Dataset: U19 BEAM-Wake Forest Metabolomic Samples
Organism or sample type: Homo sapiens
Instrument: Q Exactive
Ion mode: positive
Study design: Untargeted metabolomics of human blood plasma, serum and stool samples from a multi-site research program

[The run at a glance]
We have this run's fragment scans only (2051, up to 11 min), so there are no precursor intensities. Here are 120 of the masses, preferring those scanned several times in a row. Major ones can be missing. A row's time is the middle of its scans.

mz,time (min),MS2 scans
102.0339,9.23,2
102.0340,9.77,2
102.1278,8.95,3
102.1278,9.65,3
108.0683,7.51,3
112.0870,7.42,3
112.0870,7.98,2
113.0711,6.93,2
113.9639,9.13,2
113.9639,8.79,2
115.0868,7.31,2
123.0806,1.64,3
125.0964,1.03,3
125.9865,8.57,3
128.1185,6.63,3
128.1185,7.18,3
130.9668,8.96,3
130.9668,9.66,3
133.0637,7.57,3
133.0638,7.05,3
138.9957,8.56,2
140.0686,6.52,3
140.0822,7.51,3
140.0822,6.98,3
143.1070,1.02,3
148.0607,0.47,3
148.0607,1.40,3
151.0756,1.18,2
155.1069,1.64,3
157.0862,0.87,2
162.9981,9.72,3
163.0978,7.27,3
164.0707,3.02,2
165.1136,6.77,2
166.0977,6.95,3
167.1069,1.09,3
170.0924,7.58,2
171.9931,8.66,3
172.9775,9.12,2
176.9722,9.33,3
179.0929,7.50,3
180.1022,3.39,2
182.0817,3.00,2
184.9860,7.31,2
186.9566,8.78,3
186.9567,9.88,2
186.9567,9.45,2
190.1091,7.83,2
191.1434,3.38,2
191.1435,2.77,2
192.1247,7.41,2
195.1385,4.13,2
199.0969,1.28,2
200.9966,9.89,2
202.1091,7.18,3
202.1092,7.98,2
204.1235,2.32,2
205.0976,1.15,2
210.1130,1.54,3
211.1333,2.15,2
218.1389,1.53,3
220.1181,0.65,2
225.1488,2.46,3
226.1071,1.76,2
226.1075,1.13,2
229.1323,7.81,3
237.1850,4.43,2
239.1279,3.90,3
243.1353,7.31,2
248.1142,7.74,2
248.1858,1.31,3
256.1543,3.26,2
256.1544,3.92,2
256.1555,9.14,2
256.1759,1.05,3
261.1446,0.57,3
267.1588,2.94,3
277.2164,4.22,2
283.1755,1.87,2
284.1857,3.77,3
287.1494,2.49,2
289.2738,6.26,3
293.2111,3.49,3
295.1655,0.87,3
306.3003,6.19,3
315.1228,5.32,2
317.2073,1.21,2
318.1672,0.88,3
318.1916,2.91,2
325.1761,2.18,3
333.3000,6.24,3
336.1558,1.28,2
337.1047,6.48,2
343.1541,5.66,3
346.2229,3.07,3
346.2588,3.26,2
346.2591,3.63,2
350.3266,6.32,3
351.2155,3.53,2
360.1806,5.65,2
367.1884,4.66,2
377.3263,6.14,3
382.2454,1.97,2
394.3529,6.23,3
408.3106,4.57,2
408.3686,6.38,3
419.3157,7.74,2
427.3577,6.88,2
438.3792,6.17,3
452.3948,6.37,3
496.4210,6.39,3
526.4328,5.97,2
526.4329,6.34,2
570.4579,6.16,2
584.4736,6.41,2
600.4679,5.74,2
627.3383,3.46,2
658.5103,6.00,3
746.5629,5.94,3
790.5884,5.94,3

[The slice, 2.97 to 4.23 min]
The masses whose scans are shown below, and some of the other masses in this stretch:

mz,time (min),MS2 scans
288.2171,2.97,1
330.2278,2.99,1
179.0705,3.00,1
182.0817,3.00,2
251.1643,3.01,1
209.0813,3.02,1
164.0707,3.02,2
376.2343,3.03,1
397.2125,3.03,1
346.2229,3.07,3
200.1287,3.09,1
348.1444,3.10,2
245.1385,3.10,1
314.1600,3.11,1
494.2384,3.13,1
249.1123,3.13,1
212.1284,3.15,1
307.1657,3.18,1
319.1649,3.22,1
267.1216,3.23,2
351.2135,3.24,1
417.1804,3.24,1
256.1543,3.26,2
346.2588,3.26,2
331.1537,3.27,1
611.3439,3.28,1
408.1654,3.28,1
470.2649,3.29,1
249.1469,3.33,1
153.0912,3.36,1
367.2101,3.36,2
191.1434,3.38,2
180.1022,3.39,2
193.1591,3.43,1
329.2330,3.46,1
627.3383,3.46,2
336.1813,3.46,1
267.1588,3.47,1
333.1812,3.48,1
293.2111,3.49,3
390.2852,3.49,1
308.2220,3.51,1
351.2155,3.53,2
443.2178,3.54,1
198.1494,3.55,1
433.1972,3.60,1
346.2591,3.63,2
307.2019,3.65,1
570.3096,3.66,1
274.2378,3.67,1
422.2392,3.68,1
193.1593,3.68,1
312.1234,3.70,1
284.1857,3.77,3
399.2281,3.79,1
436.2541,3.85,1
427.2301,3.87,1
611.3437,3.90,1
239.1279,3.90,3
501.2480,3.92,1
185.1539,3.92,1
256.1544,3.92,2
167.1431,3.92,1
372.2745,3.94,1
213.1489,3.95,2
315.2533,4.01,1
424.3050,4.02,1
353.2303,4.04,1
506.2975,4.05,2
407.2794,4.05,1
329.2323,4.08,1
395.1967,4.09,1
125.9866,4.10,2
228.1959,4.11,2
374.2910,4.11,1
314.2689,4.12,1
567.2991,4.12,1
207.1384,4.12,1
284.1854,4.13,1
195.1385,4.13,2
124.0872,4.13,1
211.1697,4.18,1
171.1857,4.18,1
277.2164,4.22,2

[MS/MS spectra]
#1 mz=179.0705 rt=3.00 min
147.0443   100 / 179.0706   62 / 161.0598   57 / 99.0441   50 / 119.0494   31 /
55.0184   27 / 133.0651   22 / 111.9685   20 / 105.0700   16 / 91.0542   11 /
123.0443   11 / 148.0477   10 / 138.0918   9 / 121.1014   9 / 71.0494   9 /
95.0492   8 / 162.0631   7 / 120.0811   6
Formula C10H10O3, ion [M+H]+. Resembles Coniferyl aldehyde (COc1cc(C=CC=O)ccc1O) but not peak for peak; possibly an isomer.
Assigned peaks: m/z 179.0706 C10H11O3+ (precursor) | m/z 161.0598 C10H9O2+ | m/z 147.0443 C9H7O2+ | m/z 133.0651 C9H9O+ | m/z 123.0443 C7H7O2+ | m/z 119.0494 C8H7O+ | m/z 105.0700 C8H9+ | m/z 95.0492 C6H7O+ | m/z 91.0542 C7H7+ | m/z 55.0184 C3H3O+

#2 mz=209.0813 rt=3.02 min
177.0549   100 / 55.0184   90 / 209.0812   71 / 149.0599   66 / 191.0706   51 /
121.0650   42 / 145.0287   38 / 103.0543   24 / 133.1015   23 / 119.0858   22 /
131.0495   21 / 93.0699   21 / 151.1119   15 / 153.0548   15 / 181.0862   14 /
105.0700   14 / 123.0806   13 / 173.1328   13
Formula C11H12O4, ion [M+H]+. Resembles Sinapaldehyde (COc1cc(C=CC=O)cc(OC)c1O) but not peak for peak; possibly an isomer.
Assigned peaks: m/z 209.0812 C11H13O4+ (precursor) | m/z 191.0706 C11H11O3+ | m/z 177.0549 C10H9O3+ | m/z 153.0548 C8H9O3+ | m/z 149.0599 C9H9O2+ | m/z 145.0287 C9H5O2+ | m/z 131.0495 C9H7O+ | m/z 121.0650 C8H9O+ | m/z 103.0543 C8H7+ | m/z 93.0699 C7H9+ | m/z 55.0184 C3H3O+

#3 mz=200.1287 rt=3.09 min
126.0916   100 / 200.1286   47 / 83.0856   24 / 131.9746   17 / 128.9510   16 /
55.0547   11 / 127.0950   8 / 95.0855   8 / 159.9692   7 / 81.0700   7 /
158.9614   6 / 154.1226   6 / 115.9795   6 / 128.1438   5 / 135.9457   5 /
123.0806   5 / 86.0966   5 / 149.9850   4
Composition C10H18NO3+; not identified further.
Assigned peaks: m/z 200.1286 C10H18NO3+ (precursor) | m/z 154.1226 C9H16NO+ | m/z 128.1438 C8H18N+ | m/z 126.0916 C7H12NO+ | m/z 123.0806 C8H11O+ | m/z 95.0855 C7H11+ | m/z 86.0966 C5H12N+ | m/z 83.0856 C6H11+ | m/z 81.0700 C6H9+ | m/z 55.0547 C4H7+

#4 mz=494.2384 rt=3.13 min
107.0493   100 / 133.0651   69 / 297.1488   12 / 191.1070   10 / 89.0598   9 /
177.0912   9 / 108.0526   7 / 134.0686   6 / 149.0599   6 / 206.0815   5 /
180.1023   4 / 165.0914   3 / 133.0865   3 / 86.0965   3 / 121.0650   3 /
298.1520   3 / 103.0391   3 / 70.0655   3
1,7-bis(4-hydroxyphenyl)-5-[(2R,3R,4S,5S,6R)-3,4,5-trihydroxy-6-(hydroxymethyl)oxan-2-yl]oxyheptan-3-one, C25H32O9, [M+NH4]+, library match (level 2). SMILES O=C(CCc1ccc(O)cc1)CC(CCc1ccc(O)cc1)OC1OC(CO)C(O)C(O)C1O A positional isomer or stereoisomer could give the same spectrum.
Assigned peaks: m/z 297.1488 C19H21O3+ | m/z 191.1070 C12H15O2+ | m/z 177.0912 C11H13O2+ | m/z 165.0914 C10H13O2+ | m/z 149.0599 C9H9O2+ | m/z 133.0651 C9H9O+ | m/z 121.0650 C8H9O+ | m/z 107.0493 C7H7O+

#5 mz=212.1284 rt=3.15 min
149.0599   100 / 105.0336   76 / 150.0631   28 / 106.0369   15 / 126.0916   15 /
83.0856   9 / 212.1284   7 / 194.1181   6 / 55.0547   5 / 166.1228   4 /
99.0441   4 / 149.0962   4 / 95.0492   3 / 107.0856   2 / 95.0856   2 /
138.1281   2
Composition C11H18NO3+; not identified further.
Assigned peaks: m/z 212.1284 C11H18NO3+ (precursor) | m/z 194.1181 C11H16NO2+ | m/z 166.1228 C10H16NO+ | m/z 149.0599 C9H9O2+ | m/z 105.0336 C7H5O+ | m/z 83.0856 C6H11+ | m/z 55.0547 C4H7+

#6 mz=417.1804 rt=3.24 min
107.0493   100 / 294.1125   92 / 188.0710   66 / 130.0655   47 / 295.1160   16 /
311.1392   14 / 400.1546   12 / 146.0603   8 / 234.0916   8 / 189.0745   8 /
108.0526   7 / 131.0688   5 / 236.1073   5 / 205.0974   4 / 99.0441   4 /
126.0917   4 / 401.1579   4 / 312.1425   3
Likely formula C25H24N2O4 ([M+H]+, ion C25H25N2O4+).
Assigned peaks: m/z 400.1546 C25H22NO4+ | m/z 311.1392 C18H19N2O3+ | m/z 294.1125 C18H16NO3+ | m/z 236.1073 C16H14NO+ | m/z 234.0916 C16H12NO+ | m/z 205.0974 C11H13N2O2+ | m/z 188.0710 C11H10NO2+ | m/z 146.0603 C9H8NO+ | m/z 130.0655 C9H8N+ | m/z 107.0493 C7H7O+ | m/z 99.0441 C5H7O2+

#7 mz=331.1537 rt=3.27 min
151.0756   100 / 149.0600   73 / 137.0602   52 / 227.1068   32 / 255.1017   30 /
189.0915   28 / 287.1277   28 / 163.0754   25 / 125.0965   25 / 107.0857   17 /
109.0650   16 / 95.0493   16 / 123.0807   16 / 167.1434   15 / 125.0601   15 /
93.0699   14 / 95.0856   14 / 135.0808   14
Likely formula C19H22O5 ([M+H]+, ion C19H23O5+).
Assigned peaks: m/z 287.1277 C17H19O4+ | m/z 255.1017 C16H15O3+ | m/z 227.1068 C15H15O2+ | m/z 189.0915 C12H13O2+ | m/z 167.1434 C11H19O+ | m/z 163.0754 C10H11O2+ | m/z 151.0756 C9H11O2+ | m/z 149.0600 C9H9O2+ | m/z 137.0602 C8H9O2+ | m/z 135.0808 C9H11O+ | m/z 125.0965 C8H13O+ | m/z 125.0601 C7H9O2+ | m/z 123.0807 C8H11O+ | m/z 109.0650 C7H9O+ | m/z 107.0857 C8H11+ | m/z 95.0856 C7H11+ | m/z 95.0493 C6H7O+ | m/z 93.0699 C7H9+

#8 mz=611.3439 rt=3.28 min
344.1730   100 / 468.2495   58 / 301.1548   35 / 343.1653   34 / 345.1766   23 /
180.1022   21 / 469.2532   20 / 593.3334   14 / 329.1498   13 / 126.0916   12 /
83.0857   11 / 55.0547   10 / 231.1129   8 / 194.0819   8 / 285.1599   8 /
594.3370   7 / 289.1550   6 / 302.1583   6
Likely formula C33H46N4O7 ([M+H]+, ion C33H47N4O7+). Class: Tetrapyrroles and derivatives.
Assigned peaks: m/z 593.3334 C33H45N4O6+ | m/z 468.2495 C26H34N3O5+ | m/z 344.1730 C19H24N2O4+• | m/z 343.1653 C19H23N2O4+ | m/z 329.1498 C18H21N2O4+ | m/z 301.1548 C17H21N2O3+ | m/z 289.1550 C16H21N2O3+ | m/z 285.1599 C17H21N2O2+ | m/z 231.1129 C13H15N2O2+ | m/z 194.0819 C10H12NO3+ | m/z 180.1022 C10H14NO2+ | m/z 126.0916 C7H12NO+ | m/z 83.0857 C6H11+ | m/z 55.0547 C4H7+

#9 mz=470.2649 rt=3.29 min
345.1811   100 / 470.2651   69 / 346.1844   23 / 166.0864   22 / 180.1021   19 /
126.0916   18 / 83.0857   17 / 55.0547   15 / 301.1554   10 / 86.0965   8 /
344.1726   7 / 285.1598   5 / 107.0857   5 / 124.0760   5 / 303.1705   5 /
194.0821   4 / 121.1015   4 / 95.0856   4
Composition C26H36N3O5+; not identified further. Possibly formed in the source.
Assigned peaks: m/z 470.2651 C26H36N3O5+ (precursor) | m/z 345.1811 C19H25N2O4+ | m/z 303.1705 C17H23N2O3+ | m/z 301.1554 C17H21N2O3+ | m/z 285.1598 C17H21N2O2+ | m/z 194.0821 C10H12NO3+ | m/z 180.1021 C10H14NO2+ | m/z 166.0864 C9H12NO2+ | m/z 126.0916 C7H12NO+ | m/z 124.0760 C7H10NO+ | m/z 121.1015 C9H13+ | m/z 107.0857 C8H11+ | m/z 95.0856 C7H11+ | m/z 86.0965 C5H12N+ | m/z 83.0857 C6H11+ | m/z 55.0547 C4H7+

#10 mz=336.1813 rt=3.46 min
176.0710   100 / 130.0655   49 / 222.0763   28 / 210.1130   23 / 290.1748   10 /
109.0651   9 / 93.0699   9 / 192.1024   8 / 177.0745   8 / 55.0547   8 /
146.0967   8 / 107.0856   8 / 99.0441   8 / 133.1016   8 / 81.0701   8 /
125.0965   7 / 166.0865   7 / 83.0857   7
Likely formula C18H25NO5 ([M+H]+, ion C18H26NO5+).
Assigned peaks: m/z 290.1748 C17H24NO3+ | m/z 222.0763 C11H12NO4+ | m/z 210.1130 C11H16NO3+ | m/z 192.1024 C11H14NO2+ | m/z 176.0710 C10H10NO2+ | m/z 166.0865 C9H12NO2+ | m/z 146.0967 C10H12N+ | m/z 133.1016 C10H13+ | m/z 130.0655 C9H8N+ | m/z 125.0965 C8H13O+ | m/z 109.0651 C7H9O+ | m/z 107.0856 C8H11+ | m/z 99.0441 C5H7O2+ | m/z 93.0699 C7H9+ | m/z 83.0857 C6H11+ | m/z 81.0701 C6H9+ | m/z 55.0547 C4H7+
Chance of each structure for C18H25NO5 [M+H]+: CCCCCC(=O)CC(NC(Cc1ccccc1)C(=O)O)C(=O)O (in silico) 0.17 | not listed 0.83

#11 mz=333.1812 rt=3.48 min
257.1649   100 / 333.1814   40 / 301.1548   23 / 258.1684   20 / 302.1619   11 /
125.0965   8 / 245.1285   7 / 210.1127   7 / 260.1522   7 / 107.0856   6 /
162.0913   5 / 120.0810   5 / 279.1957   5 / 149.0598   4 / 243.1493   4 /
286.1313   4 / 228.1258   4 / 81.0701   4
Likely formula C18H24N2O4 ([M+H]+, ion C18H25N2O4+).
Assigned peaks: m/z 333.1814 C18H25N2O4+ (precursor) | m/z 302.1619 C17H22N2O3+• | m/z 301.1548 C17H21N2O3+ | m/z 257.1649 C16H21N2O+ | m/z 245.1285 C14H17N2O2+ | m/z 243.1493 C15H19N2O+ | m/z 210.1127 C11H16NO3+ | m/z 162.0913 C10H12NO+ | m/z 149.0598 C9H9O2+ | m/z 125.0965 C8H13O+ | m/z 120.0810 C8H10N+ | m/z 107.0856 C8H11+

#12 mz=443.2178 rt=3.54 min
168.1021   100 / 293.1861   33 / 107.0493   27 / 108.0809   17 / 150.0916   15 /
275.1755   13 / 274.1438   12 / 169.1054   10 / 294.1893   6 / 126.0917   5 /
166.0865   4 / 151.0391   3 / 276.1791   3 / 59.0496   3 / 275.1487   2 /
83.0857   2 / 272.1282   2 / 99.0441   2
Ion formula probably C24H31N2O6+.
Assigned peaks: m/z 293.1861 C16H25N2O3+ | m/z 275.1755 C16H23N2O2+ | m/z 274.1438 C16H20NO3+ | m/z 168.1021 C9H14NO2+ | m/z 166.0865 C9H12NO2+ | m/z 150.0916 C9H12NO+ | m/z 126.0917 C7H12NO+ | m/z 108.0809 C7H10N+ | m/z 107.0493 C7H7O+

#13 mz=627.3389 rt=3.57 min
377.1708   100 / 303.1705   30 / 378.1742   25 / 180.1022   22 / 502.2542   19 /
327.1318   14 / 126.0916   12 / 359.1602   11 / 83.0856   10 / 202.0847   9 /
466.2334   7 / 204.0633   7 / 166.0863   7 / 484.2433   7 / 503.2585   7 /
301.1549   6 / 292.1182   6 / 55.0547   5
Likely formula C33H46N4O8 ([M+H]+, ion C33H47N4O8+).
Assigned peaks: m/z 502.2542 C26H36N3O7+ | m/z 484.2433 C26H34N3O6+ | m/z 466.2334 C26H32N3O5+ | m/z 377.1708 C19H25N2O6+ | m/z 359.1602 C19H23N2O5+ | m/z 327.1318 C15H21NO7+• | m/z 303.1705 C17H23N2O3+ | m/z 301.1549 C17H21N2O3+ | m/z 292.1182 C15H18NO5+ | m/z 180.1022 C10H14NO2+ | m/z 166.0863 C9H12NO2+ | m/z 126.0916 C7H12NO+ | m/z 83.0856 C6H11+ | m/z 55.0547 C4H7+

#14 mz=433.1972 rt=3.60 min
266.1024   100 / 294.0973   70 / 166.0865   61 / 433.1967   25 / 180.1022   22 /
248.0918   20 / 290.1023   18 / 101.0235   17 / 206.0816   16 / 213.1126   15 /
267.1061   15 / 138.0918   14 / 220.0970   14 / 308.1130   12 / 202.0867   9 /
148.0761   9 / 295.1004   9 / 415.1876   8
Composition C22H29N2O7+; not identified further.
Assigned peaks: m/z 433.1967 C22H29N2O7+ (precursor) | m/z 415.1876 C22H27N2O6+ | m/z 308.1130 C15H18NO6+ | m/z 294.0973 C14H16NO6+ | m/z 290.1023 C15H16NO5+ | m/z 266.1024 C13H16NO5+ | m/z 248.0918 C13H14NO4+ | m/z 220.0970 C12H14NO3+ | m/z 213.1126 C11H17O4+ | m/z 206.0816 C11H12NO3+ | m/z 202.0867 C12H12NO2+ | m/z 180.1022 C10H14NO2+ | m/z 166.0865 C9H12NO2+ | m/z 148.0761 C9H10NO+ | m/z 138.0918 C8H12NO+ | m/z 101.0235 C4H5O3+

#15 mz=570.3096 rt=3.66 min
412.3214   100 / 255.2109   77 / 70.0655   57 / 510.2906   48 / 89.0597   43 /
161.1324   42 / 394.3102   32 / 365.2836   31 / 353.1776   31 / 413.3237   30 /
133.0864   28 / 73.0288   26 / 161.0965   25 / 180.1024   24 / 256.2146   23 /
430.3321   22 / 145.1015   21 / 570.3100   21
Likely formula C29H47NO8S ([M+H]+, ion C29H48NO8S+). Class: Steroids and steroid derivatives.
Assigned peaks: m/z 570.3100 C29H48NO8S+ (precursor) | m/z 510.2906 C27H44NO6S+ | m/z 430.3321 C27H44NO3+ | m/z 412.3214 C27H42NO2+ | m/z 394.3102 C27H40NO+ | m/z 365.2836 C26H37O+ | m/z 353.1776 C19H29O4S+ | m/z 255.2109 C19H27+ | m/z 180.1024 C10H14NO2+ | m/z 161.1324 C12H17+ | m/z 161.0965 C11H13O+ | m/z 145.1015 C11H13+ | m/z 73.0288 C3H5O2+ | m/z 70.0655 C4H8N+

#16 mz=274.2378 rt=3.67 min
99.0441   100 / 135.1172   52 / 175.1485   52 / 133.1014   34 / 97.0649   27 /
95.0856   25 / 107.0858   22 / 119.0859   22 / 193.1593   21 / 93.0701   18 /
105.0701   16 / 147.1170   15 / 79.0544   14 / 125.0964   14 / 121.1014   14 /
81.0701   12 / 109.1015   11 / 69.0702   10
Ion formula probably C15H32NO3+.
Assigned peaks: m/z 193.1593 C13H21O+ | m/z 175.1485 C13H19+ | m/z 147.1170 C11H15+ | m/z 135.1172 C10H15+ | m/z 133.1014 C10H13+ | m/z 125.0964 C8H13O+ | m/z 121.1014 C9H13+ | m/z 119.0859 C9H11+ | m/z 109.1015 C8H13+ | m/z 107.0858 C8H11+ | m/z 105.0701 C8H9+ | m/z 99.0441 C5H7O2+ | m/z 97.0649 C6H9O+ | m/z 95.0856 C7H11+ | m/z 93.0701 C7H9+ | m/z 81.0701 C6H9+ | m/z 79.0544 C6H7+ | m/z 69.0702 C5H9+

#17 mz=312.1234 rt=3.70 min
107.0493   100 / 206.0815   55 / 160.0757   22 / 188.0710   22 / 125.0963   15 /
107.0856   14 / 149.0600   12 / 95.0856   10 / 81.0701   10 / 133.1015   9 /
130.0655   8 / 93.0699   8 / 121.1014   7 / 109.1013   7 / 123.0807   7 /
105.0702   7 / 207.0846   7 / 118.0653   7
Likely formula C18H17NO4 ([M+H]+, ion C18H18NO4+).
Assigned peaks: m/z 206.0815 C11H12NO3+ | m/z 188.0710 C11H10NO2+ | m/z 160.0757 C10H10NO+ | m/z 149.0600 C9H9O2+ | m/z 133.1015 C10H13+ | m/z 130.0655 C9H8N+ | m/z 125.0963 C8H13O+ | m/z 123.0807 C8H11O+ | m/z 121.1014 C9H13+ | m/z 118.0653 C8H8N+ | m/z 109.1013 C8H13+ | m/z 107.0856 C8H11+ | m/z 107.0493 C7H7O+ | m/z 105.0702 C8H9+ | m/z 95.0856 C7H11+ | m/z 93.0699 C7H9+ | m/z 81.0701 C6H9+

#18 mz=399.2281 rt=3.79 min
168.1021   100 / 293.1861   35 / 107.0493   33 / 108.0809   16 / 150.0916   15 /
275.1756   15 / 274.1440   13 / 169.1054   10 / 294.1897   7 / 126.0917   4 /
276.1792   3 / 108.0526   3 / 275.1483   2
Likely formula C23H30N2O4 ([M+H]+, ion C23H31N2O4+).
Assigned peaks: m/z 293.1861 C16H25N2O3+ | m/z 275.1756 C16H23N2O2+ | m/z 274.1440 C16H20NO3+ | m/z 168.1021 C9H14NO2+ | m/z 150.0916 C9H12NO+ | m/z 108.0809 C7H10N+ | m/z 107.0493 C7H7O+

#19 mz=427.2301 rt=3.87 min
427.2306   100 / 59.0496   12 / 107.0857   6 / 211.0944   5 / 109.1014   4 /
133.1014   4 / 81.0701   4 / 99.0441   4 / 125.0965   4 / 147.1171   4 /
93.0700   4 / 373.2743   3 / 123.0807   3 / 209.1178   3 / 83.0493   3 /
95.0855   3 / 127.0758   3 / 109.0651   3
Likely formula C20H36O8 ([M+Na]+, ion C20H36NaO8+).
Assigned peaks: m/z 427.2306 C20H36NaO8+ (precursor) | m/z 211.0944 C9H16NaO4+ | m/z 209.1178 C12H17O3+ | m/z 147.1171 C11H15+ | m/z 133.1014 C10H13+ | m/z 127.0758 C7H11O2+ | m/z 125.0965 C8H13O+ | m/z 123.0807 C8H11O+ | m/z 109.1014 C8H13+ | m/z 109.0651 C7H9O+ | m/z 107.0857 C8H11+ | m/z 99.0441 C5H7O2+ | m/z 95.0855 C7H11+ | m/z 93.0700 C7H9+ | m/z 83.0493 C5H7O+ | m/z 81.0701 C6H9+ | m/z 59.0496 C3H7O+

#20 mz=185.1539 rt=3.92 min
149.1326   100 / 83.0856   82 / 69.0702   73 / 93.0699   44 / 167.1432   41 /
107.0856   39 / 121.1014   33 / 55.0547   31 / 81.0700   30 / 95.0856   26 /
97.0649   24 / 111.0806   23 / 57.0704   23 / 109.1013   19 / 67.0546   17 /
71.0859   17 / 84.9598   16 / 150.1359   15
Composition C11H21O2+; not identified further.
Assigned peaks: m/z 167.1432 C11H19O+ | m/z 149.1326 C11H17+ | m/z 121.1014 C9H13+ | m/z 111.0806 C7H11O+ | m/z 109.1013 C8H13+ | m/z 107.0856 C8H11+ | m/z 97.0649 C6H9O+ | m/z 95.0856 C7H11+ | m/z 93.0699 C7H9+ | m/z 83.0856 C6H11+ | m/z 81.0700 C6H9+ | m/z 71.0859 C5H11+ | m/z 69.0702 C5H9+ | m/z 67.0546 C5H7+ | m/z 57.0704 C4H9+ | m/z 55.0547 C4H7+

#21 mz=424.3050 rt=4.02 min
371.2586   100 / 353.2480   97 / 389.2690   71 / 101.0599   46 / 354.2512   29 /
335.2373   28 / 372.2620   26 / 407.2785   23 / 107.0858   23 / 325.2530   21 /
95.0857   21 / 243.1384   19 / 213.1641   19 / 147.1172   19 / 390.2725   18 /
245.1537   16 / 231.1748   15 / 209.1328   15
Likely 3-alpha-7-beta-12-keto, CC(CCC(=O)O)C1CCC2C3C(O)CC4CC(O)CCC4(C)C3CC(=O)C12C or a close isomer (C24H38O5, [M+NH4]+).
Assigned peaks: m/z 407.2785 C24H39O5+ | m/z 389.2690 C24H37O4+ | m/z 371.2586 C24H35O3+ | m/z 353.2480 C24H33O2+ | m/z 335.2373 C24H31O+ | m/z 325.2530 C23H33O+ | m/z 231.1748 C16H23O+ | m/z 213.1641 C16H21+ | m/z 209.1328 C16H17+ | m/z 147.1172 C11H15+ | m/z 107.0858 C8H11+ | m/z 101.0599 C5H9O2+ | m/z 95.0857 C7H11+
Chance of each structure for C24H38O5 [M+NH4]+: 3-alpha-7-beta-12-keto, CC(CCC(=O)O)C1CCC2C3C(O)CC4CC(O)CCC4(C)C3CC(=O)C12C 0.45 | CC(CCC(=O)O)C1CCC2C3C(=O)C(O)C4CC(O)CCC4(C)C3CCC12C 0.05 | 3alpha,12beta-Dihydroxy-11-oxo-5beta-cholan-24-oic Acid, CC(CCC(=O)O)C1CCC2C3CCC4CC(O)CCC4(C)C3C(=O)C(O)C12C 0.04 | CC(CCC(=O)O)C1CCC2C3OC(=O)CC4CC(O)CCC4(C)C3CCC12C 0.03 | CC(CCC(=O)O)C1CC(=O)C2C3CCC4CC(O)CCC4(C)C3CC(O)C12C 0.03 | not listed 0.40

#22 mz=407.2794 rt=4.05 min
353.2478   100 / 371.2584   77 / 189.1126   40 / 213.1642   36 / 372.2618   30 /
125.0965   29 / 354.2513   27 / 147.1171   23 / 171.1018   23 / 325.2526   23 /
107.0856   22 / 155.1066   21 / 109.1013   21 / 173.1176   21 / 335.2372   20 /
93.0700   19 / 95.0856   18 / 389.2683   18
Appears at about the same time as scan 21, and together they fit one molecule, C24H38O5, as [M+NH4]+ there and [M+H]+ here. So this ion is probably C24H39O5+.
Assigned peaks: m/z 389.2683 C24H37O4+ | m/z 371.2584 C24H35O3+ | m/z 353.2478 C24H33O2+ | m/z 335.2372 C24H31O+ | m/z 325.2526 C23H33O+ | m/z 213.1642 C16H21+ | m/z 189.1126 C9H17O4+ | m/z 173.1176 C9H17O3+ | m/z 171.1018 C9H15O3+ | m/z 155.1066 C9H15O2+ | m/z 147.1171 C11H15+ | m/z 125.0965 C8H13O+ | m/z 109.1013 C8H13+ | m/z 107.0856 C8H11+ | m/z 95.0856 C7H11+ | m/z 93.0700 C7H9+

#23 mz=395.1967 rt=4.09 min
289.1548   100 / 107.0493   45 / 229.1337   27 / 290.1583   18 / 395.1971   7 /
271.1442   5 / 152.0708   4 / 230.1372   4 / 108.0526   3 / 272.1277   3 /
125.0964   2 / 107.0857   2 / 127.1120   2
Likely formula C23H26N2O4 ([M+H]+, ion C23H27N2O4+).
Assigned peaks: m/z 395.1971 C23H27N2O4+ (precursor) | m/z 289.1548 C16H21N2O3+ | m/z 271.1442 C16H19N2O2+ | m/z 229.1337 C14H17N2O+ | m/z 152.0708 C8H10NO2+ | m/z 107.0493 C7H7O+

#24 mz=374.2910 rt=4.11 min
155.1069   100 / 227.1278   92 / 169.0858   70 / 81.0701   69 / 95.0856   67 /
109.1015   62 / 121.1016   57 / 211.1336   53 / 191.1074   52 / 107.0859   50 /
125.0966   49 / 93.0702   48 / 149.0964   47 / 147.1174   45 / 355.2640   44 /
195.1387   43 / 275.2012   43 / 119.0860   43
Ion formula probably C20H40NO5+. A better scan would help confirm this.
Assigned peaks: m/z 275.2012 C18H27O2+ | m/z 195.1387 C12H19O2+ | m/z 191.1074 C12H15O2+ | m/z 169.0858 C9H13O3+ | m/z 155.1069 C9H15O2+ | m/z 149.0964 C10H13O+ | m/z 147.1174 C11H15+ | m/z 125.0966 C8H13O+ | m/z 121.1016 C9H13+ | m/z 119.0860 C9H11+ | m/z 109.1015 C8H13+ | m/z 107.0859 C8H11+ | m/z 95.0856 C7H11+ | m/z 93.0702 C7H9+ | m/z 81.0701 C6H9+

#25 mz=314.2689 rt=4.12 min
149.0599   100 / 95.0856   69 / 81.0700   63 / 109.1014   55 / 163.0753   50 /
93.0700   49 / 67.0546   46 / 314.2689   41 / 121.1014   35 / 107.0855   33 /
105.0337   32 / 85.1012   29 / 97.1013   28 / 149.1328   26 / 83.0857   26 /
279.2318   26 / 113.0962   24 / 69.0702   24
Composition C18H36NO3+; not identified further.
Assigned peaks: m/z 314.2689 C18H36NO3+ (precursor) | m/z 279.2318 C18H31O2+ | m/z 149.1328 C11H17+ | m/z 121.1014 C9H13+ | m/z 113.0962 C7H13O+ | m/z 109.1014 C8H13+ | m/z 107.0855 C8H11+ | m/z 105.0337 C7H5O+ | m/z 97.1013 C7H13+ | m/z 95.0856 C7H11+ | m/z 93.0700 C7H9+ | m/z 85.1012 C6H13+ | m/z 83.0857 C6H11+ | m/z 81.0700 C6H9+ | m/z 69.0702 C5H9+ | m/z 67.0546 C5H7+

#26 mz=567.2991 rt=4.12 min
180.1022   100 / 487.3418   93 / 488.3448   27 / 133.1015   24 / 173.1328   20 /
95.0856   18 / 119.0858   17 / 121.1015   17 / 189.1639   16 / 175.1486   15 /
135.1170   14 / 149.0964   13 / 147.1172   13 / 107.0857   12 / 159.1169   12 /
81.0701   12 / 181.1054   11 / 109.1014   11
Losses from the precursor: SO3 to 487.3418. By mass alone: 173.1328 C13H17+, 159.1169 C12H15+, 149.0964 C10H13O+, 147.1172 C11H15+, 135.1170 C10H15+, 133.1015 C10H13+, 121.1015 C9H13+, 119.0858 C9H11+, 109.1014 C8H13+, 107.0857 C8H11+, 95.0856 C7H11+, 81.0701 C6H9+.

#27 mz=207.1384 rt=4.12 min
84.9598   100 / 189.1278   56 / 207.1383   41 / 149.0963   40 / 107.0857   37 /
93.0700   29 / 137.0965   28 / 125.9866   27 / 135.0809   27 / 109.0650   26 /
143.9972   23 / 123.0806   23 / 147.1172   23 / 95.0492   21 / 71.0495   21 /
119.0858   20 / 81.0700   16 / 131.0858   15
Composition C13H19O2+; not identified further.
Assigned peaks: m/z 207.1383 C13H19O2+ (precursor) | m/z 189.1278 C13H17O+ | m/z 149.0963 C10H13O+ | m/z 147.1172 C11H15+ | m/z 137.0965 C9H13O+ | m/z 135.0809 C9H11O+ | m/z 131.0858 C10H11+ | m/z 123.0806 C8H11O+ | m/z 119.0858 C9H11+ | m/z 109.0650 C7H9O+ | m/z 107.0857 C8H11+ | m/z 95.0492 C6H7O+ | m/z 93.0700 C7H9+ | m/z 81.0700 C6H9+ | m/z 71.0495 C4H7O+

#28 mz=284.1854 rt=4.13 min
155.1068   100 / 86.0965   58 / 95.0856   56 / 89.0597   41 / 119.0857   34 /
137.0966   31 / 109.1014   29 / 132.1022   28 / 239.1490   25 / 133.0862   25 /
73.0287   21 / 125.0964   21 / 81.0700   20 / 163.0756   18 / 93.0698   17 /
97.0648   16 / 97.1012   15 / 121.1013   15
Ion formula probably C15H26NO4+.
Assigned peaks: m/z 155.1068 C9H15O2+ | m/z 137.0966 C9H13O+ | m/z 132.1022 C6H14NO2+ | m/z 125.0964 C8H13O+ | m/z 121.1013 C9H13+ | m/z 119.0857 C9H11+ | m/z 109.1014 C8H13+ | m/z 97.1012 C7H13+ | m/z 97.0648 C6H9O+ | m/z 95.0856 C7H11+ | m/z 93.0698 C7H9+ | m/z 86.0965 C5H12N+ | m/z 81.0700 C6H9+ | m/z 73.0287 C3H5O2+

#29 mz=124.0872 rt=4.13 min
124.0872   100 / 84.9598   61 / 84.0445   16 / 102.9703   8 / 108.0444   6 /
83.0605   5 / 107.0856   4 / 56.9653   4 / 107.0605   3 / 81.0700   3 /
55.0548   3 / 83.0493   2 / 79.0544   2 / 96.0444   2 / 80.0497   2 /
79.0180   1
Composition C6H10N3+; not identified further. Possibly formed in the source.

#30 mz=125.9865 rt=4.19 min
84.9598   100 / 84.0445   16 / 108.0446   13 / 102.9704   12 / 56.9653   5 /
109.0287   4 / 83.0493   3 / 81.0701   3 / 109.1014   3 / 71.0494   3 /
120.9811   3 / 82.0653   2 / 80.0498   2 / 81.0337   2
Reads as calcium adduct ion (CaC3H4NO2+).

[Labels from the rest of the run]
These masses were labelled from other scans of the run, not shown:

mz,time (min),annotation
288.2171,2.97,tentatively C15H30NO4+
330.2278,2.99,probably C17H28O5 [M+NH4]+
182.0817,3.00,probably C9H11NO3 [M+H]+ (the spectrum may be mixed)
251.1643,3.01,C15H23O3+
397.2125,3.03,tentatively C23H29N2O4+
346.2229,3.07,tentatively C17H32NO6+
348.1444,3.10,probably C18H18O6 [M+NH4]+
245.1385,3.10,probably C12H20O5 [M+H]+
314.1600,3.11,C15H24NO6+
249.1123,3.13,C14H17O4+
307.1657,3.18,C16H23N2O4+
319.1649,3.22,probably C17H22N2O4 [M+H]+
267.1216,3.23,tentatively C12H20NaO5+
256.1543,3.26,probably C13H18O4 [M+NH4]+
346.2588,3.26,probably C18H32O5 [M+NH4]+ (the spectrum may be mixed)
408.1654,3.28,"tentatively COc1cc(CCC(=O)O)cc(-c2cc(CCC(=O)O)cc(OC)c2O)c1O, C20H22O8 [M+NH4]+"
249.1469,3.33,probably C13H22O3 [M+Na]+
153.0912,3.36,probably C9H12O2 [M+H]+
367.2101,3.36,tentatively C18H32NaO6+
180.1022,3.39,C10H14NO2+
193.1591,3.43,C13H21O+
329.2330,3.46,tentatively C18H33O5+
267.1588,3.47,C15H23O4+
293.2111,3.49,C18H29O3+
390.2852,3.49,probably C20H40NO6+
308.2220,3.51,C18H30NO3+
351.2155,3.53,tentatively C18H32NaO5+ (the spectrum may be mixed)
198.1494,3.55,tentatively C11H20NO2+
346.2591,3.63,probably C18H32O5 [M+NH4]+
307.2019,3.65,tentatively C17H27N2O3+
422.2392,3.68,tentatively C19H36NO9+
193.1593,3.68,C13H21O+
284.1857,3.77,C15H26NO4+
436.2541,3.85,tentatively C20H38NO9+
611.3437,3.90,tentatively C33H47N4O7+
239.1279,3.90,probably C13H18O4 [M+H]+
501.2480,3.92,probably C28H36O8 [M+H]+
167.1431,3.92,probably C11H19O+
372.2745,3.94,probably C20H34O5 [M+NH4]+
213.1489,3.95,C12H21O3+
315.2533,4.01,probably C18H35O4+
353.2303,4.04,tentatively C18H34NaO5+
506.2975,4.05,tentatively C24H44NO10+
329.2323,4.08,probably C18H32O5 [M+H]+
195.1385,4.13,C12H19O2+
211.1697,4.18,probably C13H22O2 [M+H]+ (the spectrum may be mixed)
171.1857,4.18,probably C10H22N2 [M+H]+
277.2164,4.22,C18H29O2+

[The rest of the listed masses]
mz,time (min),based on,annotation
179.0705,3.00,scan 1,"tentatively Coniferyl aldehyde or an isomer, C10H10O3 [M+H]+"
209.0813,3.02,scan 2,"tentatively Sinapaldehyde or an isomer, C11H12O4 [M+H]+"
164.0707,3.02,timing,probably [M+H-H2O]+ of the molecule that gives 182.0817 (C9H11NO3)
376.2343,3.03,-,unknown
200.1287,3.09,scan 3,C10H18NO3+
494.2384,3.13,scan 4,"putatively 1,7-bis(4-hydroxyphenyl)-5-[(2R,3R,4S,5S,6R)-3,4,5-trihydroxy-6-(hydroxymethyl)oxan-2-yl]oxyheptan-3-one or an isomer, C25H32O9 [M+NH4]+"
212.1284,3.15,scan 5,C11H18NO3+
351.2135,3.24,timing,probably [M+Na]+ of the molecule that gives 346.2588 (C18H32O5)
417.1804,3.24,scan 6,probably C25H24N2O4 [M+H]+
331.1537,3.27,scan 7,probably C19H22O5 [M+H]+
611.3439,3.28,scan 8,probably C33H46N4O7 [M+H]+
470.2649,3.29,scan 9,probably C26H36N3O5+
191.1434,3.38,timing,probably [M+H-2H2O]+ of the molecule that gives 249.1469 (C13H22O3)
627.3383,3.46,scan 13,probably C33H46N4O8 [M+H]+
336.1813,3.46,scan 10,probably C18H25NO5 [M+H]+
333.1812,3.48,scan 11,probably C18H24N2O4 [M+H]+
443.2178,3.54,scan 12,tentatively C24H31N2O6+
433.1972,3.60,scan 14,C22H29N2O7+
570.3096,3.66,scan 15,probably C29H47NO8S [M+H]+
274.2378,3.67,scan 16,tentatively C15H32NO3+
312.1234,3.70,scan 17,probably C18H17NO4 [M+H]+
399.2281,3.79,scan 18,probably C23H30N2O4 [M+H]+
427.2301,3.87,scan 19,probably C20H36O8 [M+Na]+
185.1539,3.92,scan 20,C11H21O2+
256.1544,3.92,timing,probably [M+NH4]+ of the molecule that gives 239.1279 (C13H18O4)
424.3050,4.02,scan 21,"likely 3-alpha-7-beta-12-keto or an isomer, C24H38O5 [M+NH4]+"
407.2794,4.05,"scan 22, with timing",probably [M+H]+ of the molecule that gives 424.3050 (likely 3-alpha-7-beta-12-keto or an isomer)
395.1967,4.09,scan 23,probably C23H26N2O4 [M+H]+
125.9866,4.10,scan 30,probably a calcium adduct ion
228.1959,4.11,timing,probably [M+NH4]+ of the molecule that gives 211.1697 (C13H22O2)
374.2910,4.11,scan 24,tentatively C20H40NO5+
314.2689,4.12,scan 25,C18H36NO3+
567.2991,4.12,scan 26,unknown
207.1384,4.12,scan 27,C13H19O2+
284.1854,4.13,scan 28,tentatively C15H26NO4+
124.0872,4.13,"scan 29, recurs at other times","probably C6H10N3+ (perhaps background, or a peak's tail)"

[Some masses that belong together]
- At 3.00 min, 2 masses probably come from one molecule, C9H11NO3: 182.0817 [M+H]+ and 164.0707 [M+H-H2O]+.
- At 3.26 min, 2 masses probably come from one molecule, C18H32O5: 346.2588 [M+NH4]+ and 351.2135 [M+Na]+.
- At 3.33 min, 2 masses probably come from one molecule, C13H22O3: 249.1469 [M+Na]+ and 191.1434 [M+H-2H2O]+.
- At 3.90 min, 2 masses probably come from one molecule, C13H18O4: 239.1279 [M+H]+ and 256.1544 [M+NH4]+.
- At 4.02 min, 2 masses probably come from one molecule, likely 3-alpha-7-beta-12-keto or an isomer (C24H38O5): 424.3050 [M+NH4]+ and 407.2794 [M+H]+.
- At 4.18 min, 2 masses probably come from one molecule, C13H22O2: 211.1697 [M+H]+ and 228.1959 [M+NH4]+.